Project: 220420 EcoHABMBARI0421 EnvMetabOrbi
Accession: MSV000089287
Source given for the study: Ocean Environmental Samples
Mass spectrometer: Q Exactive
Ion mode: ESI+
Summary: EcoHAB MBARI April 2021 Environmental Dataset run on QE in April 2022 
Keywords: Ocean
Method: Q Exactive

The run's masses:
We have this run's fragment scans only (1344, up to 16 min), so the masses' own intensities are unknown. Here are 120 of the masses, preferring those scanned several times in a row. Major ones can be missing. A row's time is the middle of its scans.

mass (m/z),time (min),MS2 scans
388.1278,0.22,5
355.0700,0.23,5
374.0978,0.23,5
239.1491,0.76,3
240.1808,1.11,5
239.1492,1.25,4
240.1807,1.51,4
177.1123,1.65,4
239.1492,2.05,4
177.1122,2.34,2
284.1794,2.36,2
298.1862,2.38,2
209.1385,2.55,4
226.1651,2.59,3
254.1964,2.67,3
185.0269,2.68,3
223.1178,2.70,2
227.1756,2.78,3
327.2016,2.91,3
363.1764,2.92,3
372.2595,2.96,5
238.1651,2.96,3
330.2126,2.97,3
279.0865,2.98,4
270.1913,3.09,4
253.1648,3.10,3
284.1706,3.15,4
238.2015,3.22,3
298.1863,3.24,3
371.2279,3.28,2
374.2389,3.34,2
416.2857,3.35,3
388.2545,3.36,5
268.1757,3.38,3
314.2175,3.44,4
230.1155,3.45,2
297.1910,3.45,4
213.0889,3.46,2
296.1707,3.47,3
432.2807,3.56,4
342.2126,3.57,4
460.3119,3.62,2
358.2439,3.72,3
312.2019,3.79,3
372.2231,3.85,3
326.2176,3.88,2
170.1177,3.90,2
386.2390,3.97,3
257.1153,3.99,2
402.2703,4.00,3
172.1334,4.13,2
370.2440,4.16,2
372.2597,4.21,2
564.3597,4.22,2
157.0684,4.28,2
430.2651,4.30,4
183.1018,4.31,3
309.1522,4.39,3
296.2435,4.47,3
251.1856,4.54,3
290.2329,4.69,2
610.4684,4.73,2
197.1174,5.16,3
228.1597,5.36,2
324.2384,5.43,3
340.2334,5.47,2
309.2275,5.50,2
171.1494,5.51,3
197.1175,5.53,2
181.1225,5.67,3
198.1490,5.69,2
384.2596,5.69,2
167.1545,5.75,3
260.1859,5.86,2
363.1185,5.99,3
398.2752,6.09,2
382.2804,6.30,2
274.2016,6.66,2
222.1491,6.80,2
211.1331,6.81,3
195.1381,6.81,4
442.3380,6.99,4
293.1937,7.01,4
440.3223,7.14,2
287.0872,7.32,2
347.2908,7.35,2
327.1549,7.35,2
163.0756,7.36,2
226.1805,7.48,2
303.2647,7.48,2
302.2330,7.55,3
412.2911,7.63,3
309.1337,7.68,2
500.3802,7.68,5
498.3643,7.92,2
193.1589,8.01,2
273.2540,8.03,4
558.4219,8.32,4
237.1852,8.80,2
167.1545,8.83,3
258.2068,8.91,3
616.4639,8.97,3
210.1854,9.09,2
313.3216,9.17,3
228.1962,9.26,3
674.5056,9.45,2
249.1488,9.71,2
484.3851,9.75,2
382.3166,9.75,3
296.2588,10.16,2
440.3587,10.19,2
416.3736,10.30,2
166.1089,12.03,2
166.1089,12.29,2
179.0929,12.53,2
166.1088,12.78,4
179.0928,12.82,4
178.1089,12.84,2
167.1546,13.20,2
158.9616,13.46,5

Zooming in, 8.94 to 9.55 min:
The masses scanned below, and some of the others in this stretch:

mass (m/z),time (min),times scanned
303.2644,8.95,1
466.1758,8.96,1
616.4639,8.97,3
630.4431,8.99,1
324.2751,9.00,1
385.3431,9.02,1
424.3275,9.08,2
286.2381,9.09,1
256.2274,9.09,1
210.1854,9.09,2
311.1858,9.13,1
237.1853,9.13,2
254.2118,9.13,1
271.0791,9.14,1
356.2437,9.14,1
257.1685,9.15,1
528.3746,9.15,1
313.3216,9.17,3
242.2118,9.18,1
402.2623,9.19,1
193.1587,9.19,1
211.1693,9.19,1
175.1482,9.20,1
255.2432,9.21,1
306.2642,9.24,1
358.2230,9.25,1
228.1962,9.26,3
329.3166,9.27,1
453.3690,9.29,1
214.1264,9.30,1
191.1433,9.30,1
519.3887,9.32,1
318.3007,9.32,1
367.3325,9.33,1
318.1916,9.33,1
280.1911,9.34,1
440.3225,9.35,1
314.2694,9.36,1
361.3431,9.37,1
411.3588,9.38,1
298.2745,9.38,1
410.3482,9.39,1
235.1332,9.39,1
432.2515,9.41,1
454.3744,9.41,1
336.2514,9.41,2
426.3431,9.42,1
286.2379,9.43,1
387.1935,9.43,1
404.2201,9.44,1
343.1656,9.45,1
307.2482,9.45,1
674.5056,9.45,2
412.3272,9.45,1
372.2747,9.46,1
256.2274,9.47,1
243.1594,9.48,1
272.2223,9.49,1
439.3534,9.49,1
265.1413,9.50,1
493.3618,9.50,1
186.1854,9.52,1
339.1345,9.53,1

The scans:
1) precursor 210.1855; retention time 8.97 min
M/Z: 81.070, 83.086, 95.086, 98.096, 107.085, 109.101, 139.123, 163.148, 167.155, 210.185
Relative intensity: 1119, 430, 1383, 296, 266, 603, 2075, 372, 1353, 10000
Composition C13H24NO+; not identified further. (p = 1.00).
Peaks:
- m/z 81.070 C6H9+
- m/z 83.086 C6H11+
- m/z 95.086 C7H11+
- m/z 98.096 C6H12N+
- m/z 107.085 C8H11+
- m/z 109.101 C8H13+
- m/z 163.148 C12H19+ (CH5NO lost)
- m/z 210.185 C13H24NO+ precursor

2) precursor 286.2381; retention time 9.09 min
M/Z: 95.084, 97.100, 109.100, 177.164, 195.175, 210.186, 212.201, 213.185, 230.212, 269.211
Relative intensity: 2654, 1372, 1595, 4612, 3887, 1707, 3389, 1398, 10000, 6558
C16H32NO3+; most likely C16H31NO3 as [M+H]+. No structure assigned. (p = 0.75).
Peaks:
- m/z 177.164 C13H21+
- m/z 195.175 C13H23O+ (C3H9NO2 lost)
- m/z 210.186 C13H24NO+ (C3H8O2 lost)
- m/z 212.201 C13H26NO+ (C3H6O2 lost)
- m/z 213.185 C13H25O2+ (C3H7NO lost)
- m/z 230.212 C13H28NO2+ (C3H4O lost)
- m/z 269.211 C16H29O3+ (NH3 lost)

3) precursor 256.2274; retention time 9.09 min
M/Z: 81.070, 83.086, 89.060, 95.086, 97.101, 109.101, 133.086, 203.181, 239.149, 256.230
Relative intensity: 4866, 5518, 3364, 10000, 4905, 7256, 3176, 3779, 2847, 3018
Composition C15H30NO2+; not identified further. (p = 0.99).
Peaks:
- m/z 81.070 C6H9+
- m/z 83.086 C6H11+
- m/z 95.086 C7H11+
- m/z 97.101 C7H13+
- m/z 109.101 C8H13+
- m/z 203.181 C15H23+ (2 H2O + NH3 lost)
- m/z 256.230 C15H30NO2+ precursor

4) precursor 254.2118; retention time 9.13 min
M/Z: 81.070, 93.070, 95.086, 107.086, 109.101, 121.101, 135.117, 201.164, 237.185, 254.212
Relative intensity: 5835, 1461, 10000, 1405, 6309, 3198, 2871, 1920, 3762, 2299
Composition C15H28NO2+; not identified further. (p = 0.97).
Peaks:
- m/z 81.070 C6H9+
- m/z 93.070 C7H9+
- m/z 95.086 C7H11+
- m/z 107.086 C8H11+
- m/z 109.101 C8H13+
- m/z 121.101 C9H13+
- m/z 135.117 C10H15+
- m/z 201.164 C15H21+ (2 H2O + NH3 lost)
- m/z 237.185 C15H25O2+ (NH3 lost)
- m/z 254.212 C15H28NO2+ precursor

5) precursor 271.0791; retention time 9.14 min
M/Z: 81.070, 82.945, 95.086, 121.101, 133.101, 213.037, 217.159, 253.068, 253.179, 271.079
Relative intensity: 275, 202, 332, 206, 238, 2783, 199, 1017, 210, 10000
Neutral losses: H2O to 253.068. Candidate ion formulas, none certain: C16H15O2S+, score 0.55; C10H16NaO7+, score 0.31. Under C16H15O2S+: peaks explained: 253.068 C16H13OS+, 213.037 C13H9OS+, 81.070 C6H9+.

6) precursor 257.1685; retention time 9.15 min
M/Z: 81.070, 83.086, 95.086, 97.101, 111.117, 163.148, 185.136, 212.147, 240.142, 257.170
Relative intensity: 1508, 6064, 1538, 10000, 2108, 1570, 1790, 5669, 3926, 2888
Composition C13H25N2OS+; not identified further. (p = 0.99).
Peaks:
- m/z 81.070 C6H9+
- m/z 83.086 C6H11+
- m/z 95.086 C7H11+
- m/z 97.101 C7H13+
- m/z 111.117 C8H15+
- m/z 163.148 C12H19+ (CH6N2OS lost)
- m/z 185.136 C11H21S+ (C2H4N2O lost)
- m/z 212.147 C12H22NS+ (CH3NO lost)
- m/z 240.142 C13H22NOS+ (NH3 lost)
- m/z 257.170 C13H25N2OS+ precursor

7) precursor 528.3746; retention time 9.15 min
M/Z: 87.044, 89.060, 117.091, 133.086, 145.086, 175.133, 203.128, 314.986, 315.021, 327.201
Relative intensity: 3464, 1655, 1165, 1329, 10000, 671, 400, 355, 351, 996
C25H54NO10+; most likely C25H50O10 as [M+NH4]+. No structure assigned. (p = 0.81).
Peaks:
- m/z 87.044 C4H7O2+
- m/z 89.060 C4H9O2+
- m/z 117.091 C6H13O2+
- m/z 133.086 C6H13O3+
- m/z 145.086 C7H13O3+
- m/z 175.133 C9H19O3+
- m/z 327.201 C14H31O8+

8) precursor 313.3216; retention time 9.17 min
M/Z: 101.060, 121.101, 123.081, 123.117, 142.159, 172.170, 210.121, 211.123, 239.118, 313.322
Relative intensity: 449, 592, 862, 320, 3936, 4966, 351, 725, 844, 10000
C19H41N2O+; most likely C19H40N2O as [M+H]+. No structure assigned. (p = 0.93). Likely class: Carboxylic acids and derivatives.
Peaks:
- m/z 121.101 C9H13+
- m/z 123.081 C8H11O+
- m/z 123.117 C9H15+
- m/z 142.159 C9H20N+
- m/z 172.170 C10H22NO+
- m/z 313.322 C19H41N2O+ precursor

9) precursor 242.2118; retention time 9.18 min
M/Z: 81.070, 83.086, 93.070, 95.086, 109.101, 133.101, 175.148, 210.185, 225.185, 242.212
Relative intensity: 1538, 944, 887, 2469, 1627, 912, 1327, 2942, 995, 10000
Composition C14H28NO2+; not identified further. (p = 1.00).
Peaks:
- m/z 81.070 C6H9+
- m/z 83.086 C6H11+
- m/z 93.070 C7H9+
- m/z 95.086 C7H11+
- m/z 109.101 C8H13+
- m/z 133.101 C10H13+
- m/z 175.148 C13H19+
- m/z 210.185 C13H24NO+ (CH4O lost)
- m/z 225.185 C14H25O2+ (NH3 lost)
- m/z 242.212 C14H28NO2+ precursor

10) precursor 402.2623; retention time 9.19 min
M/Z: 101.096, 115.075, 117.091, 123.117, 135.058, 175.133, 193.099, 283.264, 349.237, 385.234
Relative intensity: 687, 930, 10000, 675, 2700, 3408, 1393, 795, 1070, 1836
Composition C22H37NNaO4+; not identified further. Another ion of the same compound would help confirm this. (p = 0.96).
Peaks:
- m/z 101.096 C6H13O+
- m/z 115.075 C6H11O2+
- m/z 117.091 C6H13O2+
- m/z 123.117 C9H15+
- m/z 175.133 C9H19O3+
- m/z 283.264 C18H35O2+
- m/z 349.237 C21H33O4+ (CH4NNa lost)
- m/z 385.234 C22H34NaO4+ (NH3 lost)

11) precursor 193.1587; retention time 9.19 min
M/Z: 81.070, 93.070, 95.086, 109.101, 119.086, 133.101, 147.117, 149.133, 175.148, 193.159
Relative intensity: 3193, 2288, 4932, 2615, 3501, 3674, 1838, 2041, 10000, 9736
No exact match. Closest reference: FA 14:1 ([M+H-H2O]+ 209.1900), shifted by -16.0313 (-CH4). That gives C13H21O+. The scaffold is a hypothesis.
Peaks:
- m/z 81.070 C6H9+
- m/z 93.070 C7H9+
- m/z 95.086 C7H11+ (C6H10O lost)
- m/z 109.101 C8H13+ (C5H8O lost)
- m/z 119.086 C9H11+ (C4H10O lost)
- m/z 133.101 C10H13+ (C3H8O lost)
- m/z 147.117 C11H15+ (C2H6O lost)
- m/z 149.133 C11H17+ (C2H4O lost)
- m/z 175.148 C13H19+ (H2O lost)
- m/z 193.159 C13H21O+ precursor

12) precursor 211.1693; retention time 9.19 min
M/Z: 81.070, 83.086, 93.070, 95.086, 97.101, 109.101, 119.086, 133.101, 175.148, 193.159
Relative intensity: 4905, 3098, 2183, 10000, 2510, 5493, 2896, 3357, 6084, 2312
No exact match. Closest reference: 3-hydroxylauric acid, CCCCCCCCCC(O)CC(=O)O ([M+H-H2O]+ 199.1693), shifted by +12.0000 (+C). Ion formula C13H23O2+. Treat the relationship as a lead only.
Peaks:
- m/z 81.070 C6H9+
- m/z 83.086 C6H11+
- m/z 93.070 C7H9+
- m/z 95.086 C7H11+
- m/z 97.101 C7H13+
- m/z 109.101 C8H13+
- m/z 133.101 C10H13+
- m/z 175.148 C13H19+ (2 H2O lost)
- m/z 193.159 C13H21O+ (H2O lost)

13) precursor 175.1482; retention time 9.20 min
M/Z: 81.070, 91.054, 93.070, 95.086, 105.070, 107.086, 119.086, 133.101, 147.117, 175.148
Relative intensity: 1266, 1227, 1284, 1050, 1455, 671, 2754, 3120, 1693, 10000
Composition C13H19+; not identified further. (p = 1.00).
Peaks:
- m/z 81.070 C6H9+ (C7H10 lost)
- m/z 91.054 C7H7+ (C6H12 lost)
- m/z 93.070 C7H9+ (C6H10 lost)
- m/z 95.086 C7H11+ (C6H8 lost)
- m/z 105.070 C8H9+ (C5H10 lost)
- m/z 107.086 C8H11+ (C5H8 lost)
- m/z 119.086 C9H11+ (C4H8 lost)
- m/z 133.101 C10H13+ (C3H6 lost)
- m/z 147.117 C11H15+ (C2H4 lost)
- m/z 175.148 C13H19+ precursor

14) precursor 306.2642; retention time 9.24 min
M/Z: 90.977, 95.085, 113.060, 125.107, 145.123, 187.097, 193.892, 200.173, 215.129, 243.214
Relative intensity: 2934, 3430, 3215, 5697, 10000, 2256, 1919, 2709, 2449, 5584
Best ion formula, uncertain: C16H36NO4+.

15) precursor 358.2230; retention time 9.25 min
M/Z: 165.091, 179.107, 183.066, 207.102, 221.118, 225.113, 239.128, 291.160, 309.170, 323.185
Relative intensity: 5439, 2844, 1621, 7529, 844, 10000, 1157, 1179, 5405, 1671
C18H32NO6+; most likely C18H28O6 as [M+NH4]+. No structure assigned. (p = 0.99).
Peaks:
- m/z 165.091 C10H13O2+
- m/z 179.107 C11H15O2+
- m/z 183.066 C9H11O4+
- m/z 225.113 C12H17O4+
- m/z 239.128 C13H19O4+
- m/z 291.160 C17H23O4+
- m/z 309.170 C17H25O5+
- m/z 323.185 C18H27O5+ (H2O + NH3 lost)

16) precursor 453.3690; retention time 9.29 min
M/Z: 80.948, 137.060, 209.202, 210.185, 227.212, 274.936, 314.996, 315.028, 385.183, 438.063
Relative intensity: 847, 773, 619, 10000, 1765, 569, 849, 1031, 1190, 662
Best ion formula, uncertain: C26H49N2O4+. Another ion of the same compound would help confirm this. (p = 0.59).
Peaks:
- m/z 137.060 C8H9O2+
- m/z 209.202 C13H25N2+
- m/z 210.185 C13H24NO+
- m/z 227.212 C13H27N2O+

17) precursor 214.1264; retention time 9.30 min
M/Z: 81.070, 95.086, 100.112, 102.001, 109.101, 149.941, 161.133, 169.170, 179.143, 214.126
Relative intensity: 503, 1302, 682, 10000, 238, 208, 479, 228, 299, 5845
C11H19NOS, seen as [M+H]+; assigned to Octhilinone, CCCCCCCCn1sccc1=O. (p = 0.91).
Chance of each structure for C11H19NOS [M+H]+:
- Octhilinone, CCCCCCCCn1sccc1=O, p=0.91
- none of these, p=0.09
Peaks:
- m/z 81.070 C6H9+
- m/z 95.086 C7H11+
- m/z 100.112 C6H14N+
- m/z 102.001 C3H4NOS+
- m/z 214.126 C11H20NOS+ precursor

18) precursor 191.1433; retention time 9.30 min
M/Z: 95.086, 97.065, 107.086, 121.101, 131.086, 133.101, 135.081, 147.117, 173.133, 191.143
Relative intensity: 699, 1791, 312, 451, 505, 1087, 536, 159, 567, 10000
C13H19O+; most likely C13H18O as [M+H]+. No structure assigned. (p = 0.89).
Chance of each structure for C13H18O [M+H]+:
- 4a,5,6-trimethyl-3,4,5,6-tetrahydronaphthalen-2-one, CC1C=CC2=CC(=O)CCC2(C)C1C, p=0.11
- 4a,6,6-trimethyl-4,5-dihydro-3H-naphthalen-2-one, CC1(C)C=CC2=CC(=O)CCC2(C)C1, p=0.11
- none of these, p=0.78
Peaks:
- m/z 95.086 C7H11+ (C6H8O lost)
- m/z 97.065 C6H9O+ (C7H10 lost)
- m/z 107.086 C8H11+ (C5H8O lost)
- m/z 121.101 C9H13+ (C4H6O lost)
- m/z 131.086 C10H11+ (C3H8O lost)
- m/z 133.101 C10H13+ (C3H6O lost)
- m/z 135.081 C9H11O+ (C4H8 lost)
- m/z 147.117 C11H15+ (C2H4O lost)
- m/z 173.133 C13H17+ (H2O lost)
- m/z 191.143 C13H19O+ precursor

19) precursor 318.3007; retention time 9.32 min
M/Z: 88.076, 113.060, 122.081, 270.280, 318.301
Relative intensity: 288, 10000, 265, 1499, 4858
Best ion formula, uncertain: C18H40NO3+. (p = 0.85).
Peaks:
- m/z 113.060 C6H9O2+
- m/z 270.280 C17H36NO+ (CH4O2 lost)
- m/z 318.301 C18H40NO3+ precursor

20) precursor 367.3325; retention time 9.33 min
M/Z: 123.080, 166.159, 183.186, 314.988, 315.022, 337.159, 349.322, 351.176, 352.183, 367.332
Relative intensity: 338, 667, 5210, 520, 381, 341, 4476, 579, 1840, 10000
[M+H]+ of C22H42N2O2, probably 1,13-diazacyclotetracosane-2,14-dione, O=C1CCCCCCCCCCNC(=O)CCCCCCCCCCN1. (p = 0.74).
Chance of each structure for C22H42N2O2 [M+H]+:
- 1,13-diazacyclotetracosane-2,14-dione, O=C1CCCCCCCCCCNC(=O)CCCCCCCCCCN1, p=0.74
- none of these, p=0.26
Peaks:
- m/z 123.080 C8H11O+
- m/z 166.159 C11H20N+
- m/z 183.186 C11H23N2+
- m/z 349.322 C22H41N2O+ (H2O lost)
- m/z 367.332 C22H43N2O2+ precursor

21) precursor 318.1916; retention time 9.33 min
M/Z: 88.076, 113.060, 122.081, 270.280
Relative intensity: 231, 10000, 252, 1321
Composition C15H28NO6+; not identified further. (p = 0.90).
Peaks:
- m/z 113.060 C6H9O2+

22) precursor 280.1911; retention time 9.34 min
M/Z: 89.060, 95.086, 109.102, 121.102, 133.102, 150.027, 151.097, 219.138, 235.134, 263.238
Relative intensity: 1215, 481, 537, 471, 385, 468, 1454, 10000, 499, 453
Composition C16H26NO3+; not identified further. (p = 0.99).
Peaks:
- m/z 95.086 C7H11+
- m/z 109.102 C8H13+
- m/z 121.102 C9H13+
- m/z 219.138 C14H19O2+ (C2H7NO lost)
- m/z 235.134 C14H19O3+ (C2H7N lost)

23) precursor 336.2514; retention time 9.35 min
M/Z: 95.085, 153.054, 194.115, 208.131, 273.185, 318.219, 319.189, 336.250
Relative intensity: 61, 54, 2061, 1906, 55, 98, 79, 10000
Composition C18H35NNaO3+; not identified further. Another ion of the same compound would help confirm this. (p = 0.98).
Peaks:
- m/z 194.115 C9H17NNaO2+
- m/z 208.131 C10H19NNaO2+
- m/z 336.250 C18H35NNaO3+ precursor

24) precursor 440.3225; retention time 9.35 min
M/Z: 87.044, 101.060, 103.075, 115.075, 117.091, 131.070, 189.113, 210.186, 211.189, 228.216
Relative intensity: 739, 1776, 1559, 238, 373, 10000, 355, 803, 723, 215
Candidate ion formulas, none certain: C21H46NO8+, score 0.70. Top candidate: [M+NH4]+ of C21H42O8. Under C21H46NO8+: fragment formulas: 210.186 C13H24NO+, 131.070 C6H11O3+, 103.075 C5H11O2+, 101.060 C5H9O2+, 87.044 C4H7O2+.

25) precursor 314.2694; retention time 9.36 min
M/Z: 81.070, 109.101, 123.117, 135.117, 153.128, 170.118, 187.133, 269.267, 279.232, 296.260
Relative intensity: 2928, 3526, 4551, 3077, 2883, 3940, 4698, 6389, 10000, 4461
Composition C18H36NO3+; not identified further. (p = 1.00).
Peaks:
- m/z 81.070 C6H9+
- m/z 109.101 C8H13+
- m/z 123.117 C9H15+
- m/z 135.117 C10H15+
- m/z 153.128 C10H17O+
- m/z 170.118 C9H16NO2+
- m/z 187.133 C10H19O3+
- m/z 279.232 C18H31O2+ (H2O + NH3 lost)

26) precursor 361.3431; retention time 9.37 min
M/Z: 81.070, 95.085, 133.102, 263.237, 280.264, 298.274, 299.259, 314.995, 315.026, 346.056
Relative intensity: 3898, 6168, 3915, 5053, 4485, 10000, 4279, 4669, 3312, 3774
Small ions: 133.102 C10H13+, 95.085 C7H11+, 81.070 C6H9+. Candidate ion formulas, none certain: C20H45N2O3+, score 0.47.

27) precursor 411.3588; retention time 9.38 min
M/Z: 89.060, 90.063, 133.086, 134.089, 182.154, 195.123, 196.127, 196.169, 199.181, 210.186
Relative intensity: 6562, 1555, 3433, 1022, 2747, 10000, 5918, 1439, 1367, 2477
Small ions: 133.086 C6H13O3+, 89.060 C4H9O2+. Commonly read as 133.086 (polyethylene glycol unit), 89.060 (polyethylene glycol unit), though other structures fit.

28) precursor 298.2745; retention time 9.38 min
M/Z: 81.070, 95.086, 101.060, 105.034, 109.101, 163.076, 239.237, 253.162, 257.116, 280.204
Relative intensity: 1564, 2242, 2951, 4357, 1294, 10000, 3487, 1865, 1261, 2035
Composition C18H36NO2+; not identified further.

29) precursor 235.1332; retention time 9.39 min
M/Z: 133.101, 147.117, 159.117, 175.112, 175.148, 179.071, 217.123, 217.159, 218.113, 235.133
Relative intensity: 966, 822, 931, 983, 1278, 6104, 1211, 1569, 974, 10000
Composition C14H19O3+; not identified further. (p = 1.00).
Peaks:
- m/z 133.101 C10H13+
- m/z 147.117 C11H15+ (C3H4O3 lost)
- m/z 159.117 C12H15+ (C2H4O3 lost)
- m/z 175.112 C12H15O+ (C2H4O2 lost)
- m/z 179.071 C10H11O3+ (C4H8 lost)
- m/z 217.123 C14H17O2+ (H2O lost)
- m/z 235.133 C14H19O3+ precursor

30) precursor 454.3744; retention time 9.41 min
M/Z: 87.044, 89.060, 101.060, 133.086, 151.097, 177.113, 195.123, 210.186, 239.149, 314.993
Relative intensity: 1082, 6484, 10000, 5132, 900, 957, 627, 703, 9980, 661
[M+NH4]+ of C23H48O7; a weak lead is CCCCCCCCCCCOCCOCCOCCOCCOCCOCCO or something close to it. (p = 0.52).
Peaks:
- m/z 87.044 C4H7O2+
- m/z 89.060 C4H9O2+
- m/z 101.060 C5H9O2+
- m/z 133.086 C6H13O3+
- m/z 151.097 C6H15O4+
- m/z 177.113 C8H17O4+
- m/z 195.123 C8H19O5+
- m/z 210.186 C13H24NO+
- m/z 239.149 C10H23O6+

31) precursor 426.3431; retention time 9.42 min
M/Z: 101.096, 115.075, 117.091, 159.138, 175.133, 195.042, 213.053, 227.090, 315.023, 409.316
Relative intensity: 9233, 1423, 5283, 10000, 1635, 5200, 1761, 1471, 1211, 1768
C21H48NO7+; most likely C21H44O7 as [M+NH4]+. No structure assigned. (p = 0.86). Likely class: Organooxygen compounds. This scan alone may not settle the call.
Chance of each structure for C21H44O7 [M+NH4]+:
- CC(O)COC(C)COC(C)COC(C)COC(C)COC(C)COC(C)C (in silico), p=0.11
- CC(C)OC(C)COC(C)COC(C)COC(C)COC(C)COC(C)CO, p=0.05
- CCCOCC(C)OCC(C)OCC(C)OCC(C)OCC(C)OCC(C)O (in silico), p=0.04
- none of these, p=0.80
Peaks:
- m/z 101.096 C6H13O+
- m/z 115.075 C6H11O2+
- m/z 117.091 C6H13O2+
- m/z 159.138 C9H19O2+
- m/z 175.133 C9H19O3+
- m/z 409.316 C21H45O7+ (NH3 lost)

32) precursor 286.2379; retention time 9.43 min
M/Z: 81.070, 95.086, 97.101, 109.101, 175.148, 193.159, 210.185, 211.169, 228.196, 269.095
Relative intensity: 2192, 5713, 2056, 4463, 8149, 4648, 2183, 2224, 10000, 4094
Composition C16H32NO3+; not identified further. (p = 0.99).
Peaks:
- m/z 81.070 C6H9+
- m/z 95.086 C7H11+
- m/z 97.101 C7H13+
- m/z 109.101 C8H13+
- m/z 175.148 C13H19+
- m/z 193.159 C13H21O+
- m/z 210.185 C13H24NO+ (C3H8O2 lost)
- m/z 211.169 C13H23O2+ (C3H9NO lost)
- m/z 228.196 C13H26NO2+ (C3H6O lost)

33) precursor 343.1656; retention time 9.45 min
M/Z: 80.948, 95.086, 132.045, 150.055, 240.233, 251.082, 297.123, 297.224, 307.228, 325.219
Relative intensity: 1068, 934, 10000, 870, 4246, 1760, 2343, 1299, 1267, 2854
[M+H]+ of C19H22N2O4; a weak lead is CCOC(=O)Nc1ccccc1Cc1ccccc1NC(=O)OCC or something close to it.

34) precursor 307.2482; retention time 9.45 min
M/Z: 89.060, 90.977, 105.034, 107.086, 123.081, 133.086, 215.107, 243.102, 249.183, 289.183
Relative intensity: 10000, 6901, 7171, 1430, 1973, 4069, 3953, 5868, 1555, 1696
C16H35O5+; most likely C16H34O5 as [M+H]+. No structure assigned.

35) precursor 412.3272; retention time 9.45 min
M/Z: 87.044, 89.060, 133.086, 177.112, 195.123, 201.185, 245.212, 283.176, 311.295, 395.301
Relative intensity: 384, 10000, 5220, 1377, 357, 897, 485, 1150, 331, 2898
C20H46NO7+; most likely C20H42O7 as [M+NH4]+. No structure assigned. (p = 0.99). Likely class: Organooxygen compounds.
Chance of each structure for C20H42O7 [M+NH4]+:
- CCCCCCCCOCCOCCOCCOCCOCCOCCO, p=0.38
- CCCCC(CC)COCCOCCOCCOCCOCCOCCO, p=0.04
- none of these, p=0.58
Peaks:
- m/z 89.060 C4H9O2+
- m/z 133.086 C6H13O3+
- m/z 177.112 C8H17O4+
- m/z 201.185 C12H25O2+
- m/z 283.176 C12H27O7+
- m/z 395.301 C20H43O7+ (NH3 lost)

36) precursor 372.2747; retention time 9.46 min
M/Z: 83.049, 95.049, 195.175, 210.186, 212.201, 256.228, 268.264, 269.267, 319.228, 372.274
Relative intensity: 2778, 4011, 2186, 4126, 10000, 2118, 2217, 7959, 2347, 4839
Composition C20H38NO5+; not identified further. (p = 0.94).
Peaks:
- m/z 83.049 C5H7O+
- m/z 95.049 C6H7O+
- m/z 195.175 C13H23O+
- m/z 210.186 C13H24NO+
- m/z 212.201 C13H26NO+
- m/z 256.228 C15H30NO2+
- m/z 268.264 C17H34NO+
- m/z 319.228 C20H31O3+ (2 H2O + NH3 lost)
- m/z 372.274 C20H38NO5+ precursor

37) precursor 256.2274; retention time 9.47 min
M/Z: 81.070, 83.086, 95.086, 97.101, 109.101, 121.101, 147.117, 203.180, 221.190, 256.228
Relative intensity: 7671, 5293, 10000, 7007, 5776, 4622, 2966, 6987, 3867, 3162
Composition C15H30NO2+; not identified further. (p = 0.99).
Peaks:
- m/z 81.070 C6H9+
- m/z 83.086 C6H11+
- m/z 95.086 C7H11+
- m/z 97.101 C7H13+
- m/z 109.101 C8H13+
- m/z 121.101 C9H13+
- m/z 203.180 C15H23+ (2 H2O + NH3 lost)
- m/z 221.190 C15H25O+ (H2O + NH3 lost)
- m/z 256.228 C15H30NO2+ precursor

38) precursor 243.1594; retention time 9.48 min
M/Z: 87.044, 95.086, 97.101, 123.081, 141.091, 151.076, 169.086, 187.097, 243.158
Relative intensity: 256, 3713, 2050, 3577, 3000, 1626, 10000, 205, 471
C13H23O4+; most likely C13H22O4 as [M+H]+. No structure assigned. (p = 0.93).
Peaks:
- m/z 95.086 C7H11+
- m/z 97.101 C7H13+
- m/z 123.081 C8H11O+
- m/z 141.091 C8H13O2+
- m/z 169.086 C9H13O3+ (C4H10O lost)
- m/z 243.158 C13H23O4+ precursor

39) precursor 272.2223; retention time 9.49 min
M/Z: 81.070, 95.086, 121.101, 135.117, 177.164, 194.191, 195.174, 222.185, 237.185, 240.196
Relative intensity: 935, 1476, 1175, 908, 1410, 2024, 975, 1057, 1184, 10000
Composition C15H30NO3+; not identified further. (p = 1.00).
Peaks:
- m/z 81.070 C6H9+
- m/z 95.086 C7H11+
- m/z 121.101 C9H13+
- m/z 135.117 C10H15+
- m/z 177.164 C13H21+
- m/z 194.191 C13H24N+ (C2H6O3 lost)
- m/z 195.174 C13H23O+ (C2H7NO2 lost)
- m/z 222.185 C14H24NO+
- m/z 237.185 C15H25O2+ (H2O + NH3 lost)
- m/z 240.196 C14H26NO2+ (CH4O lost)

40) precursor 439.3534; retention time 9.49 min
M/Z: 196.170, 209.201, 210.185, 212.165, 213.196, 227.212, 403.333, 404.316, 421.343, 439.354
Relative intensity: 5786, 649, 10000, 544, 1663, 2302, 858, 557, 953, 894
Composition C25H47N2O4+; not identified further. (p = 0.94).
Peaks:
- m/z 196.170 C12H22NO+
- m/z 209.201 C13H25N2+
- m/z 210.185 C13H24NO+
- m/z 212.165 C12H22NO2+
- m/z 213.196 C12H25N2O+
- m/z 227.212 C13H27N2O+
- m/z 403.333 C25H43N2O2+ (2 H2O lost)
- m/z 404.316 C25H42NO3+ (H2O + NH3 lost)
- m/z 421.343 C25H45N2O3+ (H2O lost)
- m/z 439.354 C25H47N2O4+ precursor

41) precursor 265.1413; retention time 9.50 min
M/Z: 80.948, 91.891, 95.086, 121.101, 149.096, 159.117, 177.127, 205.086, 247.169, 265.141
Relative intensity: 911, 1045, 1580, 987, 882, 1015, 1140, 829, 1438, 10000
Appears at about the same time as scan 38, and together they fit one molecule, C13H22O4, as [M+H]+ there and [M+Na]+ here. The ion is then C13H22NaO4+.
Peaks:
- m/z 95.086 C7H11+
- m/z 121.101 C9H13+
- m/z 149.096 C10H13O+
- m/z 159.117 C12H15+
- m/z 177.127 C12H17O+
- m/z 265.141 C13H22NaO4+ precursor

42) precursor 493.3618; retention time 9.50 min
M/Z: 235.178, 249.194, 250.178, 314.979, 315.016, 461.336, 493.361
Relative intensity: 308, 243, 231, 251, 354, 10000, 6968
Best ion formula, uncertain: C26H50N2NaO5+. Another ion of the same compound would help confirm this. (p = 0.61).
Peaks:
- m/z 461.336 C25H46N2NaO4+ (CH4O lost)
- m/z 493.361 C26H50N2NaO5+ precursor

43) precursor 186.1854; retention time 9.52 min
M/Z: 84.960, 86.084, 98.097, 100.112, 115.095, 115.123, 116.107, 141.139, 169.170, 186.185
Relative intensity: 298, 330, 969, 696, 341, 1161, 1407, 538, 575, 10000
C11H24NO+; most likely C11H23NO as [M+H]+. No structure assigned.

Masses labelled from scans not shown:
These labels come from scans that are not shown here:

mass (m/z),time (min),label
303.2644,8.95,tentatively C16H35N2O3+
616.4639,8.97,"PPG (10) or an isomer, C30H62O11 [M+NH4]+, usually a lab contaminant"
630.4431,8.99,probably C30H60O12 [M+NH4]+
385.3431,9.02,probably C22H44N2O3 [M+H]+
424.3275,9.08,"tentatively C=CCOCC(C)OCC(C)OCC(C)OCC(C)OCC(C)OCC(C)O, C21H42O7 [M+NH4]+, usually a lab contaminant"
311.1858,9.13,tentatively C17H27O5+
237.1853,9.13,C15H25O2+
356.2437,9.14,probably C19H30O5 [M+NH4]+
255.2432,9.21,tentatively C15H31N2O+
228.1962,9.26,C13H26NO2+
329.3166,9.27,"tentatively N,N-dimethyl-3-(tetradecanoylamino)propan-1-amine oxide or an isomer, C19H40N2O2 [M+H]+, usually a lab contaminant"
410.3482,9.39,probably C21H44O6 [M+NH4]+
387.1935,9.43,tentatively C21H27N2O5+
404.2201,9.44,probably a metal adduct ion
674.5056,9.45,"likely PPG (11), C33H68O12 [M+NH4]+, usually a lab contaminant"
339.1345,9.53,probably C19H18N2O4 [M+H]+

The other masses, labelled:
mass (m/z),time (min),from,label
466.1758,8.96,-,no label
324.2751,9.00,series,"likely an ethoxylated polymer, in a series with steps of C2H4O"
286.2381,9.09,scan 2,probably C16H31NO3 [M+H]+
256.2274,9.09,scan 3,C15H30NO2+
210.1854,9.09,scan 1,C13H24NO+
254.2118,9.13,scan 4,C15H28NO2+
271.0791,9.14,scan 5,no label
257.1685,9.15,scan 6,C13H25N2OS+
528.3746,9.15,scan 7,probably C25H50O10 [M+NH4]+
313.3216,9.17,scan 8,probably C19H40N2O [M+H]+
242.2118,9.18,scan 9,C14H28NO2+
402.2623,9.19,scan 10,probably C22H37NNaO4+
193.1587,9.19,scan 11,C13H21O+
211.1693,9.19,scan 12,C13H23O2+
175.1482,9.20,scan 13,C13H19+
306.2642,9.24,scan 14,tentatively C16H36NO4+
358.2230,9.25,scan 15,probably C18H28O6 [M+NH4]+
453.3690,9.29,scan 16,tentatively C26H49N2O4+
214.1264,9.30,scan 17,"Octhilinone, C11H19NOS [M+H]+, usually a lab contaminant"
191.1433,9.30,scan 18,probably C13H18O [M+H]+
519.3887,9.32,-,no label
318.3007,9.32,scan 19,tentatively C18H40NO3+
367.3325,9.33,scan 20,"likely 1,13-diazacyclotetracosane-2,14-dione, C22H42N2O2 [M+H]+, usually a lab contaminant"
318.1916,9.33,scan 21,C15H28NO6+
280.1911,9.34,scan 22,C16H26NO3+
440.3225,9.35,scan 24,no label
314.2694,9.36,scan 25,C18H36NO3+
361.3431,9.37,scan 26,no label
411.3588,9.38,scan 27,no label
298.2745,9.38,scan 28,probably C18H36NO2+
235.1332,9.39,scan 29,C14H19O3+
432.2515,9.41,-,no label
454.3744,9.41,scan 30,"tentatively CCCCCCCCCCCOCCOCCOCCOCCOCCOCCO or an isomer, C23H48O7 [M+NH4]+, usually a lab contaminant"
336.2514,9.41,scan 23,probably C18H35NNaO3+
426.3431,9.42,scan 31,"probably C21H44O7 [M+NH4]+, in a PEG-type series, so probably a contaminant"
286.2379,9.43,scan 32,C16H32NO3+
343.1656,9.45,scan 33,"tentatively CCOC(=O)Nc1ccccc1Cc1ccccc1NC(=O)OCC or an isomer, C19H22N2O4 [M+H]+, usually a lab contaminant"
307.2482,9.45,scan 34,probably C16H34O5 [M+H]+
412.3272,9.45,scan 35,probably C20H42O7 [M+NH4]+
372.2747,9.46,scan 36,C20H38NO5+
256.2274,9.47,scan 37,C15H30NO2+
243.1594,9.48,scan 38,probably C13H22O4 [M+H]+
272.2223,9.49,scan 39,C15H30NO3+
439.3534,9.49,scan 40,C25H47N2O4+
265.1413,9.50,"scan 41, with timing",probably [M+Na]+ of the molecule that gives 243.1594 (C13H22O4)
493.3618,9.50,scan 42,tentatively C26H50N2NaO5+
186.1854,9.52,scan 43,probably C11H23NO [M+H]+

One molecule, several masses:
- At 9.48 min, 2 masses probably come from one molecule, C13H22O4: 243.1594 [M+H]+ and 265.1413 [M+Na]+.